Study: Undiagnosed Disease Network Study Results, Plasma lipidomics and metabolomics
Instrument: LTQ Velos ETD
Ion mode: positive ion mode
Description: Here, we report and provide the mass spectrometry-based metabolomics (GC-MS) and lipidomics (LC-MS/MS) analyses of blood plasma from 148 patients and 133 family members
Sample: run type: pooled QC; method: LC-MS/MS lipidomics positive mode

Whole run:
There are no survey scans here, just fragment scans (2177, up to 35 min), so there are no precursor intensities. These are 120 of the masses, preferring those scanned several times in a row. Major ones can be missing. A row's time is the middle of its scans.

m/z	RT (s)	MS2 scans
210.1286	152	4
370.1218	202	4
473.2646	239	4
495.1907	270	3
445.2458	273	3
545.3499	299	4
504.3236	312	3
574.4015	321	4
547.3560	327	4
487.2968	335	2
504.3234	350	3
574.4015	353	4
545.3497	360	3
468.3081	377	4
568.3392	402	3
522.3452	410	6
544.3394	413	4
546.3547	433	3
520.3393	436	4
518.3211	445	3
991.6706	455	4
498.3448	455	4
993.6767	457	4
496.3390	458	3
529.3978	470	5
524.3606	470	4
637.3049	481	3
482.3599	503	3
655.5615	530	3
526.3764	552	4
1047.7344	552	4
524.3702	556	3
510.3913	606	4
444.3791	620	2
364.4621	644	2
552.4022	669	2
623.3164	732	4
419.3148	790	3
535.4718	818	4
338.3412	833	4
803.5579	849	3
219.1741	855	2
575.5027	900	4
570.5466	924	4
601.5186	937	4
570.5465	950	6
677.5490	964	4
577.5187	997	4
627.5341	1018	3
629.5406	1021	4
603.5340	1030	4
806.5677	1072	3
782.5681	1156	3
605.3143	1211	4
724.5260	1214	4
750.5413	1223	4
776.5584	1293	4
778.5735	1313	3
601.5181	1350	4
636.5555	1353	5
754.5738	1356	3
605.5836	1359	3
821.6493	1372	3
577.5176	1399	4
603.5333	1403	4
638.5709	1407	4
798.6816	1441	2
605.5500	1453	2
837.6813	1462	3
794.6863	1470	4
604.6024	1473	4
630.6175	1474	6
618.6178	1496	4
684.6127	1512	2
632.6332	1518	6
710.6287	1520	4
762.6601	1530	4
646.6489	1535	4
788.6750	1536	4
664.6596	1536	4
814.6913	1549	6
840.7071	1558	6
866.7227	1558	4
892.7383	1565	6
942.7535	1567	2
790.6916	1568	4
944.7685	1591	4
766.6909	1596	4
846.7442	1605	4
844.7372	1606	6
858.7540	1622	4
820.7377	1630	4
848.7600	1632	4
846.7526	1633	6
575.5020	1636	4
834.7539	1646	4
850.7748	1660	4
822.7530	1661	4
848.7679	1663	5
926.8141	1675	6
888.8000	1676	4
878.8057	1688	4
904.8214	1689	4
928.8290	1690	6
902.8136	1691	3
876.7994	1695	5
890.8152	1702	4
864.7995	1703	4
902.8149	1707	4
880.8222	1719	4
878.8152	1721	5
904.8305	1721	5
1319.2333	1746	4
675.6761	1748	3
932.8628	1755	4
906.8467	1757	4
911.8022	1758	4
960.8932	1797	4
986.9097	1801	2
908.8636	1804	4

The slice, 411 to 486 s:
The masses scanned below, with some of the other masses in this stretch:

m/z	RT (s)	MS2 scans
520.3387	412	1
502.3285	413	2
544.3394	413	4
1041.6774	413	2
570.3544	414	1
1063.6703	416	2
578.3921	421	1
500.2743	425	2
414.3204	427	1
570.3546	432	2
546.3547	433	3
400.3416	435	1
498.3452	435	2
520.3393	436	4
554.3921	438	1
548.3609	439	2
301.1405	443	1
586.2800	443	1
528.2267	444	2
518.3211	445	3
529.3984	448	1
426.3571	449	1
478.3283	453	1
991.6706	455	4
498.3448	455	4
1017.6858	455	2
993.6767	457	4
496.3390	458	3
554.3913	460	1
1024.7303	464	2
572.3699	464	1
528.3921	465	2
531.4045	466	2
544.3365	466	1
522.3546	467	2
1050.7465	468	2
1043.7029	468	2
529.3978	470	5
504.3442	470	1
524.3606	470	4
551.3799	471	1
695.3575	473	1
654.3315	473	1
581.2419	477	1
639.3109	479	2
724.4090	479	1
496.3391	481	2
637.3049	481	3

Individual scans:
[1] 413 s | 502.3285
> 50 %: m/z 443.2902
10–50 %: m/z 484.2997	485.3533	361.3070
Ion formula probably C26H49NO6P+. This scan alone may not settle the call.

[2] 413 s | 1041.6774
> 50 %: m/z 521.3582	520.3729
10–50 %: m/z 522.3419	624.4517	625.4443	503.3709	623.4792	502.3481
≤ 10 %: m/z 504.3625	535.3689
Ion formula probably C52H101N2O14P2+. The selected precursor is its M+2 isotope peak.

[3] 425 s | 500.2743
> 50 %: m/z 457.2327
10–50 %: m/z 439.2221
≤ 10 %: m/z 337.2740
Tentatively the lipid LPE 18:2 (C23H44NO7P, [M+Na]+).
Fragment ions: m/z 457.2327 C21H39NaO7P+ (loss of C2H5N) | m/z 439.2221 C21H37NaO6P+ (loss of C2H7NO) | m/z 337.2740 C21H37O3+

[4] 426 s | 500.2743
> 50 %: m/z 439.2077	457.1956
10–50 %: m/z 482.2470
The ion is C23H44NNaO7P+. This scan alone may not settle the call. Some main peaks are unassigned, so the spectrum may be mixed.

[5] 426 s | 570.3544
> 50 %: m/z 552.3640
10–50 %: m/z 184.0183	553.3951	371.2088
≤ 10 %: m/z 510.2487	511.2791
The ion is C30H53NO7P+. This scan alone may not settle the call. Some main peaks are unassigned, so the spectrum may be mixed.

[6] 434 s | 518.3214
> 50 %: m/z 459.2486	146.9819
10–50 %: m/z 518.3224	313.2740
Tentatively the lipid LPC 16:0 (C24H50NO7P, [M+Na]+).
Fragment ions: m/z 518.3224 C24H50NNaO7P+ precursor | m/z 459.2486 C21H41NaO7P+ (loss of C3H9N) | m/z 313.2740 C19H37O3+ | m/z 146.9819 C2H5NaO4P+

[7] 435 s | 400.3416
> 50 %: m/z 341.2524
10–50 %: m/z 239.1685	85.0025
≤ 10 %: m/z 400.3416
Ion formula probably C23H46NO4+. This scan alone may not settle the call. Some main peaks are unassigned, so the spectrum may be mixed.

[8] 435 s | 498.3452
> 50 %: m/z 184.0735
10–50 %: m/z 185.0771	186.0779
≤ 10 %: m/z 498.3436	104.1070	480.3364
Ion formula probably C24H51NO7P+. The selected precursor is its M+2 isotope peak.

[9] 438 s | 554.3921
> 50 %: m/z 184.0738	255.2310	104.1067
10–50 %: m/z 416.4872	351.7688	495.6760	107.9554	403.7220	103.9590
Ion formula probably C26H57N3O7P+. This scan alone may not settle the call.

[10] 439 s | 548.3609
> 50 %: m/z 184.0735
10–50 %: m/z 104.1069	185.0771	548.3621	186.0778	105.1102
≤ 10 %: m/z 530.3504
Tentatively the lipid LPC 20:3 (C28H52NO7P, [M+H]+). The selected precursor is its M+2 isotope peak.

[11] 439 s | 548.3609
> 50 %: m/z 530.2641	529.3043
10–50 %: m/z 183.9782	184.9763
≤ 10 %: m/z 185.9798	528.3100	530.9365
Ion formula probably C28H53NO7P+. The selected precursor is its M+2 isotope peak.

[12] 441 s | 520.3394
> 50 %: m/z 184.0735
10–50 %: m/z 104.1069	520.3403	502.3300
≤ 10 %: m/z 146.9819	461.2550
C26H51NO7P+; most likely C26H50NO7P as [M+H]+. No structure assigned. Likely class: Glycerophospholipids.
Fragment ions: m/z 520.3403 C26H51NO7P+ precursor | m/z 502.3300 C26H49NO6P+ (loss of H2O) | m/z 184.0735 C5H15NO4P+ | m/z 104.1069 C5H14NO+

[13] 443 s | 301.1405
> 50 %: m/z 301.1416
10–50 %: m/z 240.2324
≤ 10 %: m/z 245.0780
The ion is C16H22NaO4+. This ion alone may not settle the call.

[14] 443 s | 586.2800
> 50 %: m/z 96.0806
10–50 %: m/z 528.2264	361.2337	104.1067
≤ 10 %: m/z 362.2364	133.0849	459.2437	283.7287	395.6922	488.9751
Small ions: 104.1067 C5H14NO+, 96.0806 C6H10N+.

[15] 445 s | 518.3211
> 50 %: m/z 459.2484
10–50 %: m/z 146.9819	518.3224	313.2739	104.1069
Tentatively the lipid LPC 16:0 (C24H50NO7P, [M+Na]+).
Fragment ions: m/z 518.3224 C24H50NNaO7P+ precursor | m/z 459.2484 C21H41NaO7P+ (loss of C3H9N) | m/z 313.2739 C19H37O3+ | m/z 146.9819 C2H5NaO4P+ | m/z 104.1069 C5H14NO+

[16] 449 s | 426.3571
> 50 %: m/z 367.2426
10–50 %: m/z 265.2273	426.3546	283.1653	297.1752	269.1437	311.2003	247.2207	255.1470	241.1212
Ion formula probably C25H48NO4+. This scan alone may not settle the call. Some main peaks are unassigned, so the spectrum may be mixed.

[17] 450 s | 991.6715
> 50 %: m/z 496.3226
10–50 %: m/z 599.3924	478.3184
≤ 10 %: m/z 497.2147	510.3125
The ion is C48H101N2O14P2+. This scan alone may not settle the call.
Fragment ions: m/z 599.3924 C29H60O10P+ | m/z 496.3226 C34H42NO2+ | m/z 478.3184 C27H44NO6+

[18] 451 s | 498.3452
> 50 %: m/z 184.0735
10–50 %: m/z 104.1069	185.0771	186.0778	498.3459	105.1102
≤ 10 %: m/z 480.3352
Ion formula probably C24H51NO7P+. Likely class: Glycerophospholipids. The selected precursor is its M+2 isotope peak.

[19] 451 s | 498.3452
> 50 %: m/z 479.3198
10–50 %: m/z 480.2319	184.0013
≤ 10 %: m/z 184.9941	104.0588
Ion formula probably C24H51NO7P+. The selected precursor is its M+2 isotope peak.

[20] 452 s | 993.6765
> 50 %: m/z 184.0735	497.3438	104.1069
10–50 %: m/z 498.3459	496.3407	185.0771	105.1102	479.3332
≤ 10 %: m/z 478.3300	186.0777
Ion formula probably C48H101N2O14P2+. The selected precursor is its M+2 isotope peak.

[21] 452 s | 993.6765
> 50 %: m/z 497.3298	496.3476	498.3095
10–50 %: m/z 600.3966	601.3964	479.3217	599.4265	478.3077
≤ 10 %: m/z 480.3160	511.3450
Ion formula probably C48H101N2O14P2+. The selected precursor is its M+2 isotope peak.

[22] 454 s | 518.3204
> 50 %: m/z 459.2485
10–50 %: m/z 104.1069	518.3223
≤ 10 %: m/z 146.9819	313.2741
Likely the lipid LPC 16:0 (C24H50NO7P, [M+Na]+).
Fragment ions: m/z 518.3223 C24H50NNaO7P+ precursor | m/z 459.2485 C21H41NaO7P+ (loss of C3H9N) | m/z 313.2741 C19H37O3+ | m/z 146.9819 C2H5NaO4P+ | m/z 104.1069 C5H14NO+

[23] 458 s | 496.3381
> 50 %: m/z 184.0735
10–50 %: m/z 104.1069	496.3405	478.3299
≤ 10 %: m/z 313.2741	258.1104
Level 3: LPC 16:0 | C24H50NO7P | [M+H]+. Branching and the place of the chain on the backbone are not determined.
Fragment ions: m/z 496.3405 C24H51NO7P+ precursor | m/z 478.3299 C24H49NO6P+ (loss of H2O) | m/z 184.0735 C5H15NO4P+ | m/z 104.1069 C5H14NO+

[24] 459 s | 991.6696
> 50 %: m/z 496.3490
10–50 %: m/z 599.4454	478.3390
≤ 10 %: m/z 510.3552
Comes out with scan 23, and the two masses fit one molecule, C24H50NO7P, as [M+H]+ there and [2M+H]+ here. Tentatively the lipid LPC 16:0 (C24H50NO7P, [2M+H]+). This ion alone may not settle the call.
Fragment ions: m/z 510.3552 C25H53NO7P+ | m/z 478.3390 C24H48NO8+

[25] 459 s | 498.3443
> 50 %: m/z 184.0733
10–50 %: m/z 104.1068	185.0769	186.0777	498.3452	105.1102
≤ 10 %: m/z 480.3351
Ion formula probably C24H51NO7P+. The selected precursor is its M+2 isotope peak.

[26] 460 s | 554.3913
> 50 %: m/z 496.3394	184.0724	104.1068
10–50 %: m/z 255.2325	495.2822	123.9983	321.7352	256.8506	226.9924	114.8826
Ion formula probably C26H57N3O7P+. This scan alone may not settle the call.
Fragment ions: m/z 496.3394 C24H51NO7P+ (loss of C2H6N2) | m/z 255.2325 C16H31O2+ | m/z 104.1068 C5H14NO+

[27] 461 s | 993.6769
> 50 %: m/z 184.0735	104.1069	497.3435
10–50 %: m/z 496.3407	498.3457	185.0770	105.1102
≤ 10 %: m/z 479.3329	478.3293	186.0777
Ion formula probably C48H101N2O14P2+. The selected precursor is its M+2 isotope peak.

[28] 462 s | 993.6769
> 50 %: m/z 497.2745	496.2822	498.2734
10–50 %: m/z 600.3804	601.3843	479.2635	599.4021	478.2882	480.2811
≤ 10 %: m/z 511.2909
Ion formula probably C48H101N2O14P2+. The selected precursor is its M+2 isotope peak.

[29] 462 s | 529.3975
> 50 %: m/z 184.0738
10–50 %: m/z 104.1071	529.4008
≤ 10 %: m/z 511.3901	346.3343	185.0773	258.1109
Ranked ion formulas (unconfirmed): C25H58N2O7P+ 0.55; C32H53N2O4+ 0.33; C30H54N2NaO4+ 0.11. Assuming C25H58N2O7P+: peaks explained: 184.0738 C5H15NO4P+, 104.1071 C5H14NO+.

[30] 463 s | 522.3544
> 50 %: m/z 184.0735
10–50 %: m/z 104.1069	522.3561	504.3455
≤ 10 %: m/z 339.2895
lysophosphatidylcholine; LPC 18:1; C26H52NO7P; [M+H]+.
Fragment ions: m/z 522.3561 C26H53NO7P+ precursor | m/z 504.3455 C26H51NO6P+ (loss of H2O) | m/z 184.0735 C5H15NO4P+ | m/z 104.1069 C5H14NO+

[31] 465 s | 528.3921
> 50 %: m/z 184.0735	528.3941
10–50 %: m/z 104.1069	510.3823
Losses from the precursor: H2O to 510.3823. Small ions: 104.1069 C5H14NO+. Possible markers: 104.1069 (choline). Ranked ion formulas (unconfirmed): C28H55N3O4P+ 0.15.

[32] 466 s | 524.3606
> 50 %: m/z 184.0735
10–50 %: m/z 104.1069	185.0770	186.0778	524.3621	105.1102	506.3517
The ion is C26H53NO7P+. Likely class: Glycerophospholipids. The selected precursor is its M+2 isotope peak.

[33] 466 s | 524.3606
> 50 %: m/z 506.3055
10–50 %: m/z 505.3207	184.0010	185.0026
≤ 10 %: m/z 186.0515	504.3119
Ion formula probably C26H53NO7P+. The selected precursor is its M+2 isotope peak.

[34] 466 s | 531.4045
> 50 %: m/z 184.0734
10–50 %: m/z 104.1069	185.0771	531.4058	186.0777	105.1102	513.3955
Losses from the precursor: H2O to 513.3955. Small ions: 104.1069 C5H14NO+. Possible markers: 104.1069 (choline).

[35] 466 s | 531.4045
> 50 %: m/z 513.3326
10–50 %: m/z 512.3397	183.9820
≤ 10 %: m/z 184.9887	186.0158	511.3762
Ion formula probably C33H55O5+. This scan alone may not settle the call. Some main peaks are unassigned, so the spectrum may be mixed.

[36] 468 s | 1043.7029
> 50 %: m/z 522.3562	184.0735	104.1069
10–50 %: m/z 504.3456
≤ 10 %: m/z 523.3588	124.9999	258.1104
Elutes with scan 30, and the two masses fit one molecule, C26H52NO7P, as [M+H]+ there and [2M+H]+ here. The ion is then C52H105N2O14P2+.
Fragment ions: m/z 184.0735 C5H15NO4P+ | m/z 104.1069 C5H14NO+

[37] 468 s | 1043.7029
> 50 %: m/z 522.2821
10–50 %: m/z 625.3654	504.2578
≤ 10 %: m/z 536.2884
Elutes with scan 30, and the two masses fit one molecule, C26H52NO7P, as [M+H]+ there and [2M+H]+ here. That would make the ion C52H105N2O14P2+.

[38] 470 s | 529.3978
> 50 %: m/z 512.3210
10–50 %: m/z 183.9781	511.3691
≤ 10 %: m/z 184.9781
Ion formula probably C32H53N2O4+. This scan alone may not settle the call. Some main peaks are unassigned, so the spectrum may be mixed.

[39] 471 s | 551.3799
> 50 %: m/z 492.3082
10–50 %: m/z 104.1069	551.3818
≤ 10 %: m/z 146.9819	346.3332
Losses from the precursor: C3H9N to 492.3082. Small ions: 104.1069 C5H14NO+. Possible markers: 104.1069 (choline).

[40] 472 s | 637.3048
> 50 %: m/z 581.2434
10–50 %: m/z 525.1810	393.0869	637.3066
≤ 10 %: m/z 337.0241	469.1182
Ion formula probably C33H51O8P2+. This ion alone may not settle the call.
Fragment ions: m/z 637.3066 C33H51O8P2+ precursor | m/z 581.2434 C29H43O8P2+ (loss of C4H8) | m/z 525.1810 C25H35O8P2+ | m/z 469.1182 C21H27O8P2+ | m/z 393.0869 C15H23O8P2+ | m/z 337.0241 C11H15O8P2+

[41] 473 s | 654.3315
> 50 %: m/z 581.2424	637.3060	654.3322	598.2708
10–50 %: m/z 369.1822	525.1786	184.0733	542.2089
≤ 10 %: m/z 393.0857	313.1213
Ion formula probably C33H54NO8P2+. This scan alone may not settle the call.
Fragment ions: m/z 654.3322 C33H54NO8P2+ precursor | m/z 637.3060 C33H51O8P2+ (loss of NH3) | m/z 598.2708 C29H46NO8P2+ (loss of C4H8) | m/z 581.2424 C29H43O8P2+ (loss of C4H11N) | m/z 542.2089 C25H38NO8P2+ | m/z 525.1786 C25H35O8P2+ | m/z 393.0857 C15H23O8P2+ | m/z 369.1822 C19H30O5P+ | m/z 184.0733 C5H15NO4P+

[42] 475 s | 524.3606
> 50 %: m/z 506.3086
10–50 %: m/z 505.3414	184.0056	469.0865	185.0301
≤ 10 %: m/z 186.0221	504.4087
Ion formula probably C26H53NO7P+. The selected precursor is its M+2 isotope peak.

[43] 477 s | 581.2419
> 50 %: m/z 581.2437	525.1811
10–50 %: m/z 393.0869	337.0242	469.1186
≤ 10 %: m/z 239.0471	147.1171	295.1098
Losses from the precursor: C4H8 to 525.1811. Small ions: 147.1171 C11H15+. Ranked ion formulas (unconfirmed): C29H43O8P2+ 0.16.

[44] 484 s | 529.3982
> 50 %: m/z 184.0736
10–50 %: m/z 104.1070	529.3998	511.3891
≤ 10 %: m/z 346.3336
Losses from the precursor: H2O to 511.3891. Ranked ion formulas (unconfirmed): C32H53N2O4+ 0.66; C25H58N2O7P+ 0.31. Top candidate: [M+H]+ of C32H52N2O4. Assuming C32H53N2O4+: assigned product ions: 511.3891 C32H51N2O3+, 104.1070 C5H14NO+.

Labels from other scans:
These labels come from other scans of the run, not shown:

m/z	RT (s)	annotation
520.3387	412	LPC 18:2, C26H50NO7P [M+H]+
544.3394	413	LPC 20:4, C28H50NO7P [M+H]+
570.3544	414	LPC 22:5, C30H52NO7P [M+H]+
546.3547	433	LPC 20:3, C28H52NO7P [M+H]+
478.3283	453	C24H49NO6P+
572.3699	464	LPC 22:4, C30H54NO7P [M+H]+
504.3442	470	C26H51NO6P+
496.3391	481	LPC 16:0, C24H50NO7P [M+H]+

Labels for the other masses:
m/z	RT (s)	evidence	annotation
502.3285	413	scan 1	tentatively C26H49NO6P+
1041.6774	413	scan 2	perhaps an isotope peak of C52H101N2O14P2+
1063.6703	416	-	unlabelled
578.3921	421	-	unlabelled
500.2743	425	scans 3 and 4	tentatively LPE 18:2, C23H44NO7P [M+Na]+
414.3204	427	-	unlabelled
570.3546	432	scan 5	probably C30H53NO7P+ (the spectrum may be mixed)
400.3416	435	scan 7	tentatively C23H46NO4+ (the spectrum may be mixed)
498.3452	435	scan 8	perhaps an isotope peak of C24H51NO7P+
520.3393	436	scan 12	probably C26H50NO7P [M+H]+
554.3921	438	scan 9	tentatively C26H57N3O7P+
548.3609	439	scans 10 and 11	perhaps an isotope peak of C28H53NO7P+
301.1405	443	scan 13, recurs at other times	probably C16H22NaO4+ (perhaps background, or a peak's tail)
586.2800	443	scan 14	unlabelled
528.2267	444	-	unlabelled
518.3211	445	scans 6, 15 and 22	likely LPC 16:0, C24H50NO7P [M+Na]+
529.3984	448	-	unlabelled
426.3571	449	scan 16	tentatively C25H48NO4+ (the spectrum may be mixed)
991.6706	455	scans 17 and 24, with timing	probably [2M+H]+ of the molecule that gives 496.3390 (LPC 16:0)
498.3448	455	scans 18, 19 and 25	perhaps an isotope peak of C24H51NO7P+
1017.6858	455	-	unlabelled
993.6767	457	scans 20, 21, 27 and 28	perhaps an isotope peak of C48H101N2O14P2+
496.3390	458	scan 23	LPC 16:0, C24H50NO7P [M+H]+
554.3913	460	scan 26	tentatively C26H57N3O7P+
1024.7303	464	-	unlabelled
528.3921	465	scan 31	unlabelled
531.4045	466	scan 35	tentatively C33H55O5+ (the spectrum may be mixed)
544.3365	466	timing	probably [M+Na]+ of the molecule that gives 522.3546 (LPC 18:1)
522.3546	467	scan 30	LPC 18:1, C26H52NO7P [M+H]+
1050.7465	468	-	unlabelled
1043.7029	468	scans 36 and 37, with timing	probably [2M+H]+ of the molecule that gives 522.3546 (LPC 18:1)
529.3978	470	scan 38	tentatively C32H53N2O4+ (the spectrum may be mixed)
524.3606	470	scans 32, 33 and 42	perhaps an isotope peak of C26H53NO7P+
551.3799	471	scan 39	unlabelled
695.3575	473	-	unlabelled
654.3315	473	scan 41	tentatively C33H54NO8P2+
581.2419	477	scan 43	unlabelled
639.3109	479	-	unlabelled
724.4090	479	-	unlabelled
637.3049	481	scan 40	tentatively C33H51O8P2+

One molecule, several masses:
- At 458 s, 2 masses probably come from one molecule, LPC 16:0 (C24H50NO7P): 496.3390 [M+H]+ and 991.6706 [2M+H]+.
- At 467 s, 3 masses probably come from one molecule, LPC 18:1 (C26H52NO7P): 522.3546 [M+H]+, 544.3365 [M+Na]+ and 1043.7029 [2M+H]+.